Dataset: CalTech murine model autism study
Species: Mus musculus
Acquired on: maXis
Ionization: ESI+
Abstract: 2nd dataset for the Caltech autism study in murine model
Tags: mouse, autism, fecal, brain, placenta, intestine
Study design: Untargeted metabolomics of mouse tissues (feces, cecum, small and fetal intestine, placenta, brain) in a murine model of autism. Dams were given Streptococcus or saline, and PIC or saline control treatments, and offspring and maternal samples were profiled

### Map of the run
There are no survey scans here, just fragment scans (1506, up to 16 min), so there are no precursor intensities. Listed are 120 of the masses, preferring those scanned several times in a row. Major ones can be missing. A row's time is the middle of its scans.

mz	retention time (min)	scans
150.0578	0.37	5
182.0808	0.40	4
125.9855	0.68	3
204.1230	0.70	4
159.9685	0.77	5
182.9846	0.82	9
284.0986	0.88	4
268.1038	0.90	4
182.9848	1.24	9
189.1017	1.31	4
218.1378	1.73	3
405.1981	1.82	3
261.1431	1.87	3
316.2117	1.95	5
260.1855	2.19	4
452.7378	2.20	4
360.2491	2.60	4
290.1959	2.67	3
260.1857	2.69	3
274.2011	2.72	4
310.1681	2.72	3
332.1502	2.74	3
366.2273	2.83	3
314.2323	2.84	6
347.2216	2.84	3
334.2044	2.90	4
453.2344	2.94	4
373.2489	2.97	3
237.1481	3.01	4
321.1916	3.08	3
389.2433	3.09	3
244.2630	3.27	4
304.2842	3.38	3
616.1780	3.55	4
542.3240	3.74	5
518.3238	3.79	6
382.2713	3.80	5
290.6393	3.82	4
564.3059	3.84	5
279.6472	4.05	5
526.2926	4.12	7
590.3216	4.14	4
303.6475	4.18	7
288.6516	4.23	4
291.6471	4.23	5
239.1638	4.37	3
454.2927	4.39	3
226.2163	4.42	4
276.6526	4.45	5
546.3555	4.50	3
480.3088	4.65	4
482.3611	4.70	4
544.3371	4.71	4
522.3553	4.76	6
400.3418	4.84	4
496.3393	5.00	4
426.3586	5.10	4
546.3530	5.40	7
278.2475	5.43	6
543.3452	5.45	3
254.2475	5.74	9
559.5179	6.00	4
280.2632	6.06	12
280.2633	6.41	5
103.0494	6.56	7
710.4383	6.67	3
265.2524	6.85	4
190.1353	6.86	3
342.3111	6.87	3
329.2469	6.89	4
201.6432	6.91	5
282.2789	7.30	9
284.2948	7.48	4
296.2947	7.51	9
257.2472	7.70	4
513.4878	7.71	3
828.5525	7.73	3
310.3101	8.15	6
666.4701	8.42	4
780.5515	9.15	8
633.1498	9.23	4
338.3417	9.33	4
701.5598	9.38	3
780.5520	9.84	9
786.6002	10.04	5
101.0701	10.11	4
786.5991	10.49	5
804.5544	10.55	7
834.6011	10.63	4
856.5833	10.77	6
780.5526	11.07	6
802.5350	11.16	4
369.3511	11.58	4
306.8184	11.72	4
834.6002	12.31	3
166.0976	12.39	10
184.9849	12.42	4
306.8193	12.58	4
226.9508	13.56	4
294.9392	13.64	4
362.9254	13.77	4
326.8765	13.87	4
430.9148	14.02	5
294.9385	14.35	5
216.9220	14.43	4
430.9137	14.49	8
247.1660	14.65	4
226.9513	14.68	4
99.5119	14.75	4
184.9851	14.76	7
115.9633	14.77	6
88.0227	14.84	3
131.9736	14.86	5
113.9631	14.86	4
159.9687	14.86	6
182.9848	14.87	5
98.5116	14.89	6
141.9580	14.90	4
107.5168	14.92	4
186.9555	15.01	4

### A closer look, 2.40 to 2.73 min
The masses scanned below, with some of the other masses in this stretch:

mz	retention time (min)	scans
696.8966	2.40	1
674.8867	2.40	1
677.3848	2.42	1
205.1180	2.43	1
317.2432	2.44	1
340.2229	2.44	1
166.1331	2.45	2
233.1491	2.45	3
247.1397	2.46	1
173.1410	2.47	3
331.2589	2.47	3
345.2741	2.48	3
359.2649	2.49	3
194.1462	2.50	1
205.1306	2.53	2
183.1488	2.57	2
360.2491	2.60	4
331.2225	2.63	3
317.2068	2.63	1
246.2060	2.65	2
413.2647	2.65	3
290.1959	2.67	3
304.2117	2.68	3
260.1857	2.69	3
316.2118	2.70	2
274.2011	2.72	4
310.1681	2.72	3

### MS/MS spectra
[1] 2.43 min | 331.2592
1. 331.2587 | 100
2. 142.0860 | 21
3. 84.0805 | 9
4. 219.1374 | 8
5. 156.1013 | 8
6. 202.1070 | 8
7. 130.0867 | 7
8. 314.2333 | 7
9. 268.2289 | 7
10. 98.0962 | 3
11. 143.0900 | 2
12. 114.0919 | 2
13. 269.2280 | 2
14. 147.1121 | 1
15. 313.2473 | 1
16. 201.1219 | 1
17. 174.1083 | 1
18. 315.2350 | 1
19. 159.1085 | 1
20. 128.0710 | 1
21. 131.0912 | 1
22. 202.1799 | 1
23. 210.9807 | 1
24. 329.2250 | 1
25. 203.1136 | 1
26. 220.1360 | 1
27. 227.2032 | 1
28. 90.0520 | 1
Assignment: Ion formula probably C17H35N2O4+. A better scan would help confirm this.
Peaks: m/z 84.0805 C5H10N+ | m/z 98.0962 C6H12N+ | m/z 128.0710 C6H10NO2+ | m/z 130.0867 C6H12NO2+ | m/z 142.0860 C7H12NO2+ | m/z 147.1121 C6H15N2O2+ | m/z 156.1013 C8H14NO2+ | m/z 201.1219 C9H17N2O3+ | m/z 202.1070 C9H16NO4+ | m/z 313.2473 C17H33N2O3+ (loss of H2O) | m/z 331.2587 C17H35N2O4+ precursor

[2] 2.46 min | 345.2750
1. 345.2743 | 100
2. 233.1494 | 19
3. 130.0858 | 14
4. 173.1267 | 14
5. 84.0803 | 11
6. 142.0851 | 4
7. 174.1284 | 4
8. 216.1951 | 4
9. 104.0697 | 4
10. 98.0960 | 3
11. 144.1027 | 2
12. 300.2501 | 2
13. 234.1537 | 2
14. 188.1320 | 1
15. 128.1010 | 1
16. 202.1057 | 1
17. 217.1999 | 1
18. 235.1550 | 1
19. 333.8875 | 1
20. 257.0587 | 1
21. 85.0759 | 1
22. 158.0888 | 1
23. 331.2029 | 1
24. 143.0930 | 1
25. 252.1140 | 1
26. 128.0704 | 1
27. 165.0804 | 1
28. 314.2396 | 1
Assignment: Ion C18H37N2O4+, likely [M+H]+ of C18H36N2O4; structure open.
Peaks: m/z 84.0803 C5H10N+ | m/z 85.0759 C4H9N2+ | m/z 98.0960 C6H12N+ | m/z 104.0697 C4H10NO2+ | m/z 128.0704 C6H10NO2+ | m/z 130.0858 C6H12NO2+ | m/z 142.0851 C7H12NO2+ | m/z 173.1267 C8H17N2O2+ | m/z 202.1057 C9H16NO4+ | m/z 216.1951 C12H26NO2+ | m/z 233.1494 C10H21N2O4+ | m/z 345.2743 C18H37N2O4+ precursor

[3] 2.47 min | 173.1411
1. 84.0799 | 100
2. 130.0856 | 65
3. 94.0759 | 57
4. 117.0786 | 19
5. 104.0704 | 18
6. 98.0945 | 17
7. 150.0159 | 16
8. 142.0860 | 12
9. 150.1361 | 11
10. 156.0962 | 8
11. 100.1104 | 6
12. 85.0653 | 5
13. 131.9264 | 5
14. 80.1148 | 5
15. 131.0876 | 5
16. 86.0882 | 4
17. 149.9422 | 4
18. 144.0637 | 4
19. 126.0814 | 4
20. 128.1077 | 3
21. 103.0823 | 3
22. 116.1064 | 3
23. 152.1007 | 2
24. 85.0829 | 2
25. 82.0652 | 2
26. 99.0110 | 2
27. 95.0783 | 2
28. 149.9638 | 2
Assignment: Losses from the precursor: C4H8 to 117.0786. Small ions: 130.0856 C6H12NO2+, 104.0704 C4H10NO2+. Formula: undetermined. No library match.

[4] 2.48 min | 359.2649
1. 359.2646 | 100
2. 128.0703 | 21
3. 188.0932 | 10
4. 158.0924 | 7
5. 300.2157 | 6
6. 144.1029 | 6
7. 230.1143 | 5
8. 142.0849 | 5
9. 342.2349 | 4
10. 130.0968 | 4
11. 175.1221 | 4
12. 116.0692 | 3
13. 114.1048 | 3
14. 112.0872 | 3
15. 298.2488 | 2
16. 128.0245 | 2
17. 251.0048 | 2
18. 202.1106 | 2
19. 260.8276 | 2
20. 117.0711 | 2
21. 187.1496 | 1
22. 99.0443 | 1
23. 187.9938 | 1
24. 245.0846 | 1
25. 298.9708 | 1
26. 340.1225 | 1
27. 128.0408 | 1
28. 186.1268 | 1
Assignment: Best formula C17H34N4O4 as [M+H]+; not identified further.
Peaks: m/z 99.0443 C5H7O2+ | m/z 112.0872 C5H10N3+ | m/z 116.0692 C5H10NO2+ | m/z 128.0703 C6H10NO2+ | m/z 130.0968 C5H12N3O+ | m/z 142.0849 C7H12NO2+ | m/z 158.0924 C6H12N3O2+ | m/z 175.1221 C11H15N2+ | m/z 186.1268 C13H16N+ | m/z 188.0932 C11H12N2O+• | m/z 298.2488 C16H32N3O2+ (loss of CH3NO2) | m/z 300.2157 C16H30NO4+ (loss of CH5N3) | m/z 359.2646 C17H35N4O4+ precursor

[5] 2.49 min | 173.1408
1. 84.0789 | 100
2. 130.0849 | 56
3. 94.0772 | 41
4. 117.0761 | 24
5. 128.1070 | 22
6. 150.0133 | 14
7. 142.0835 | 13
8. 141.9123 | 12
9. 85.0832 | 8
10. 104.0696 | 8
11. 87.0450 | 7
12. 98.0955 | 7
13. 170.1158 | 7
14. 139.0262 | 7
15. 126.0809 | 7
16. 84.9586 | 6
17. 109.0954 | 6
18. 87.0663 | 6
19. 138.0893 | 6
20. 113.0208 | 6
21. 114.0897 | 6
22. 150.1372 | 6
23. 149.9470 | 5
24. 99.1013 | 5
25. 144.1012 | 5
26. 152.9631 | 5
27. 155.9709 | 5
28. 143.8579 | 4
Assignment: Small ions: 128.1070 C7H14NO+, 104.0696 C4H10NO2+, 98.0955 C6H12N+. Formula: undetermined. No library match.

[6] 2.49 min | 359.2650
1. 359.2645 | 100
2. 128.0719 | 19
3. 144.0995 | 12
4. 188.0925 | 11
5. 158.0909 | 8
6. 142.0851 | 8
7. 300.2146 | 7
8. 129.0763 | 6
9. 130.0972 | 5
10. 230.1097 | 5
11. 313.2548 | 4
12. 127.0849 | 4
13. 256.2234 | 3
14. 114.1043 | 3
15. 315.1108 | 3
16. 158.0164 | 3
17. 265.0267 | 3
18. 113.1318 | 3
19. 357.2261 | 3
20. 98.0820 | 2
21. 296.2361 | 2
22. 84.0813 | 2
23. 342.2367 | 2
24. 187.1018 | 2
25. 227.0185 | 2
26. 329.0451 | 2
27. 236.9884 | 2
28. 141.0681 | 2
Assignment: Losses from the precursor: NH3 to 342.2367. Small ions: 113.1318 C8H17+. Formula: undetermined. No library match.

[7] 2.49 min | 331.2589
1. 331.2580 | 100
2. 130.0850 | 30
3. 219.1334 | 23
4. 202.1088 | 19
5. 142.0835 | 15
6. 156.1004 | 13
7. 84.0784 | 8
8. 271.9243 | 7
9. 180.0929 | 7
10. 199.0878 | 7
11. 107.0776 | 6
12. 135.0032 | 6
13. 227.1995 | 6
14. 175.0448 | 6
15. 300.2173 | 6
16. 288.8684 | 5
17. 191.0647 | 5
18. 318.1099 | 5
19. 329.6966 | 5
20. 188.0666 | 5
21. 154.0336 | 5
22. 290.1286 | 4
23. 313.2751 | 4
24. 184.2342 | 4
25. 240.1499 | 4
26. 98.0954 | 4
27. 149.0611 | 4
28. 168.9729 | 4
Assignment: Composition C17H35N2O4+; not identified further. A better scan would help confirm this.

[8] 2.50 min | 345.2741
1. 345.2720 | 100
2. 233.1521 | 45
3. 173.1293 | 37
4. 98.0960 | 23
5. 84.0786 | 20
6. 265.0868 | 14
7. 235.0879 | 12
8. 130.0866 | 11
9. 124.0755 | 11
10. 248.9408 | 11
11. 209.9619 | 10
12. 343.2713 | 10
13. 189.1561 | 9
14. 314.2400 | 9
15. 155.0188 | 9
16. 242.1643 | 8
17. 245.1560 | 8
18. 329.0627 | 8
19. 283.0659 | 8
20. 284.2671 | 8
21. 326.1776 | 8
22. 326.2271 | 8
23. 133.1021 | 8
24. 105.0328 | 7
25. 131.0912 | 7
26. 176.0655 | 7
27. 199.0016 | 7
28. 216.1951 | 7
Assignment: Composition C18H37N2O4+; not identified further. A better scan would help confirm this.

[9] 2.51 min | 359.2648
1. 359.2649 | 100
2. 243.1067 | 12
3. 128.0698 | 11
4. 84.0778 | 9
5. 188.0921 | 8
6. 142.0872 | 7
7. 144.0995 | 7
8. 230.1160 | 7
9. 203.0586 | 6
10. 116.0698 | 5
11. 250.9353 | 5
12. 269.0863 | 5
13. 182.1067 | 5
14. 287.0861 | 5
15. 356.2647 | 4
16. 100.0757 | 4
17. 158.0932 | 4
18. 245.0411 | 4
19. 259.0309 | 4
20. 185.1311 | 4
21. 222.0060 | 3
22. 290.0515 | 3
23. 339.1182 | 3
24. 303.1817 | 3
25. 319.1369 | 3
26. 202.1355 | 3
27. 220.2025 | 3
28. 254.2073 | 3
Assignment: Small ions: 116.0698 C5H10NO2+, 100.0757 C5H10NO+. Formula: undetermined. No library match.

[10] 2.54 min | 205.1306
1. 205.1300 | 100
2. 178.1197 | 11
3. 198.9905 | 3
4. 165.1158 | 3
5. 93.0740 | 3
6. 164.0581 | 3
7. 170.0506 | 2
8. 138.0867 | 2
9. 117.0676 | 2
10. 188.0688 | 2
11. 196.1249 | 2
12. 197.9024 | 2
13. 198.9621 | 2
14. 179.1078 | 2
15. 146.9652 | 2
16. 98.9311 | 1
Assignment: Composition C10H18N2NaO+; not identified further. A better scan would help confirm this.

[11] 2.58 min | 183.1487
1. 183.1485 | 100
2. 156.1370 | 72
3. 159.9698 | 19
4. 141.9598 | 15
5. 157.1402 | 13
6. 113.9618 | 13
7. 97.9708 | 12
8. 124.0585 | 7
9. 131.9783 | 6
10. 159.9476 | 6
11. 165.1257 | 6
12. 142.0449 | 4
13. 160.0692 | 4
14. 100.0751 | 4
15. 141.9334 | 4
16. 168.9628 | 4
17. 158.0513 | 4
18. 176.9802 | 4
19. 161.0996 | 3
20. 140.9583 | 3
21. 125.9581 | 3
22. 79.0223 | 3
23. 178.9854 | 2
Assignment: Composition C10H19N2O+; not identified further. A better scan would help confirm this.

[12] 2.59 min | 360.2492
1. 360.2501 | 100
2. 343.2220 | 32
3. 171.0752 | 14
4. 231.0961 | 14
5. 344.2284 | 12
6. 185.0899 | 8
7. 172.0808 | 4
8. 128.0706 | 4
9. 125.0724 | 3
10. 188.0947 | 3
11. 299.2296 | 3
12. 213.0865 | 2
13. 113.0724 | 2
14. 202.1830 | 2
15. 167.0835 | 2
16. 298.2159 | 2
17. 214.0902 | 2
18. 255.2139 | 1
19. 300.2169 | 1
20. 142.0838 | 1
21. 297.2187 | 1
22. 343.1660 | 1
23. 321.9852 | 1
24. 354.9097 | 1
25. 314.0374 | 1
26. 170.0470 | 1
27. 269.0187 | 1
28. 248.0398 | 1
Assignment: Losses from the precursor: NH3 to 343.2220. Tentative formulas, best first: C17H34N3O5+, score 0.95. Top candidate: [M+H]+ of C17H33N3O5. Assuming C17H34N3O5+: assigned ions: 343.2220 C17H31N2O5+, 300.2169 C16H30NO4+, 231.0961 C9H15N2O5+, 171.0752 C7H11N2O3+, 128.0706 C6H10NO2+. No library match.

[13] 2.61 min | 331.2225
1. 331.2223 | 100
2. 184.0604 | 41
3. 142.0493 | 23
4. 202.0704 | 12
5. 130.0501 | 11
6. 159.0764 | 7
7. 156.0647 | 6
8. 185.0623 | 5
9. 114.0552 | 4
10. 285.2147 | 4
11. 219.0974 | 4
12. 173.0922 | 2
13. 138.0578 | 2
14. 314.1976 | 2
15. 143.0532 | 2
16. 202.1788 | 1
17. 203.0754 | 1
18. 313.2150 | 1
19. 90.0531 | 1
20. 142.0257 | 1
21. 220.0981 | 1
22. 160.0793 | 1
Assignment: Ion C16H31N2O5+, likely [M+H]+ of C16H30N2O5; structure open.
Ranked candidates for C16H30N2O5 [M+H]+: CCCCC(CC)COC(=O)CCNC(CCC(N)=O)C(=O)O (in silico), p=0.10 | CCCCCCCCOC(=O)CCNC(CCC(N)=O)C(=O)O (in silico), p=0.03 | something else, p=0.87
Peaks: m/z 114.0552 C5H8NO2+ | m/z 130.0501 C5H8NO3+ | m/z 142.0493 C6H8NO3+ | m/z 156.0647 C7H10NO3+ | m/z 159.0764 C6H11N2O3+ | m/z 173.0922 C7H13N2O3+ | m/z 202.0704 C8H12NO5+ | m/z 219.0974 C8H15N2O5+ | m/z 331.2223 C16H31N2O5+ precursor

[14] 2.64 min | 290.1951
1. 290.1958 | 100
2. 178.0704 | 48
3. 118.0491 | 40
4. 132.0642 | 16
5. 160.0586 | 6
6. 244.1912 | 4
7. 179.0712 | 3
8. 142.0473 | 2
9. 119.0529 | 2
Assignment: Ion C14H28NO5+, likely [M+H]+ of C14H27NO5; structure open.
Peaks: m/z 118.0491 C4H8NO3+ | m/z 132.0642 C5H10NO3+ | m/z 178.0704 C6H12NO5+ | m/z 290.1958 C14H28NO5+ precursor

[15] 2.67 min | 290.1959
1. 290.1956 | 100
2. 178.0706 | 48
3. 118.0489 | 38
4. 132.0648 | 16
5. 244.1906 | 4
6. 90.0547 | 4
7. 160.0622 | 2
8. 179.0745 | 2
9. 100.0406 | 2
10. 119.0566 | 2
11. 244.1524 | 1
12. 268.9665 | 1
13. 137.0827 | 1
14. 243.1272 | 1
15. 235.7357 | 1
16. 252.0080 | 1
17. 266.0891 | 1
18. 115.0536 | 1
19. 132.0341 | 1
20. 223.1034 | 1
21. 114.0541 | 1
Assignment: Ion C14H28NO5+, likely [M+H]+ of C14H27NO5; structure open. Likely class: Carboxylic acids and derivatives.
Peaks: m/z 90.0547 C3H8NO2+ | m/z 118.0489 C4H8NO3+ | m/z 132.0648 C5H10NO3+ | m/z 178.0706 C6H12NO5+ | m/z 244.1906 C13H26NO3+ (loss of CH2O2) | m/z 290.1956 C14H28NO5+ precursor

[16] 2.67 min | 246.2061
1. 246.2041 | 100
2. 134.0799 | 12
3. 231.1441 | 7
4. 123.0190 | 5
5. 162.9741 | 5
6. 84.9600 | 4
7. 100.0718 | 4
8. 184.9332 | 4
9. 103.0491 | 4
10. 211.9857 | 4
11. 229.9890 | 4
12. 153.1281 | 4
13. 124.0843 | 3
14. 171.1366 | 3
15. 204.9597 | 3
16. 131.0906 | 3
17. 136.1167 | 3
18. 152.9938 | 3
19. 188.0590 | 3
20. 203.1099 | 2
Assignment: Ion formula probably C13H28NO3+.

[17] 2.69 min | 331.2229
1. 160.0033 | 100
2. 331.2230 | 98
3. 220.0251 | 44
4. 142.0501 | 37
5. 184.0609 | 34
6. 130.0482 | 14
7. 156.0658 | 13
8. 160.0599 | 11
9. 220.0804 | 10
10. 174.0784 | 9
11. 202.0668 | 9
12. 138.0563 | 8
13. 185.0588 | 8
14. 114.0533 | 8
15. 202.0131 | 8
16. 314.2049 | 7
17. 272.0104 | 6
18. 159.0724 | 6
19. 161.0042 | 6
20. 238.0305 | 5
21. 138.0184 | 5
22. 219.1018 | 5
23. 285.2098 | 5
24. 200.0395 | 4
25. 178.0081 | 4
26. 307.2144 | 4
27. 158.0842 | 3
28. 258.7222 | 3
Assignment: Composition C16H31N2O5+; not identified further. A better scan would help confirm this.

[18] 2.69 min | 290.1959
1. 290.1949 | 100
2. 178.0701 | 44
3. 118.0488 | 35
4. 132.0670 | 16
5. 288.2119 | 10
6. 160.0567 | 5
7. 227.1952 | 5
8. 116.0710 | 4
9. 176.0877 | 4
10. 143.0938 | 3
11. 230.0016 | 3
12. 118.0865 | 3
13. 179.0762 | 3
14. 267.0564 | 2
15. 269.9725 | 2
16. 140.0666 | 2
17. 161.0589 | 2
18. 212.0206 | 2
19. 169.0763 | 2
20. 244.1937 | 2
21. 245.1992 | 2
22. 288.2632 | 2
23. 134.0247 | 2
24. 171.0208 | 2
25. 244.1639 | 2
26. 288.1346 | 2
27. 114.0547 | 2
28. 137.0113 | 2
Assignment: Ion C14H28NO5+, likely [M+H]+ of C14H27NO5; structure open. A better scan would help confirm this.
Peaks: m/z 116.0710 C5H10NO2+ | m/z 118.0488 C4H8NO3+ | m/z 118.0865 C5H12NO2+ | m/z 178.0701 C6H12NO5+ | m/z 290.1949 C14H28NO5+ precursor

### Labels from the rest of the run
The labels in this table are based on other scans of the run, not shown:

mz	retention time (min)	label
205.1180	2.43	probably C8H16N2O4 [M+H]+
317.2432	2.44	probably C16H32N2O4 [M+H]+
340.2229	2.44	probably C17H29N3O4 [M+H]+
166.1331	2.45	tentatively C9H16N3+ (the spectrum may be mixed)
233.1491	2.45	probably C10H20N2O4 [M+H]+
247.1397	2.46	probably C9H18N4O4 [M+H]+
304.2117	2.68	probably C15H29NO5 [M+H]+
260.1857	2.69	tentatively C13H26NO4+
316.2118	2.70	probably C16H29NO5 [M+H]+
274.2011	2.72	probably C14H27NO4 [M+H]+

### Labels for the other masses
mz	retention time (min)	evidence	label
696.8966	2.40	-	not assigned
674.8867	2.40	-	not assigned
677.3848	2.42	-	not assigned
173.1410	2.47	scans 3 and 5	not assigned
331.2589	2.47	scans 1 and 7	tentatively C17H35N2O4+
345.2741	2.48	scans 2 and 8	probably C18H36N2O4 [M+H]+
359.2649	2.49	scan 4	probably C17H34N4O4 [M+H]+
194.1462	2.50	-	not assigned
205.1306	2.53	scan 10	probably C10H18N2NaO+
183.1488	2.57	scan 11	probably C10H19N2O+
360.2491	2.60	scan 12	not assigned
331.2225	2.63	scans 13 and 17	probably C16H30N2O5 [M+H]+
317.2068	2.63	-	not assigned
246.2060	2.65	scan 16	tentatively C13H28NO3+
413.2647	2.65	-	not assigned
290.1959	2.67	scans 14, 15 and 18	probably C14H27NO5 [M+H]+
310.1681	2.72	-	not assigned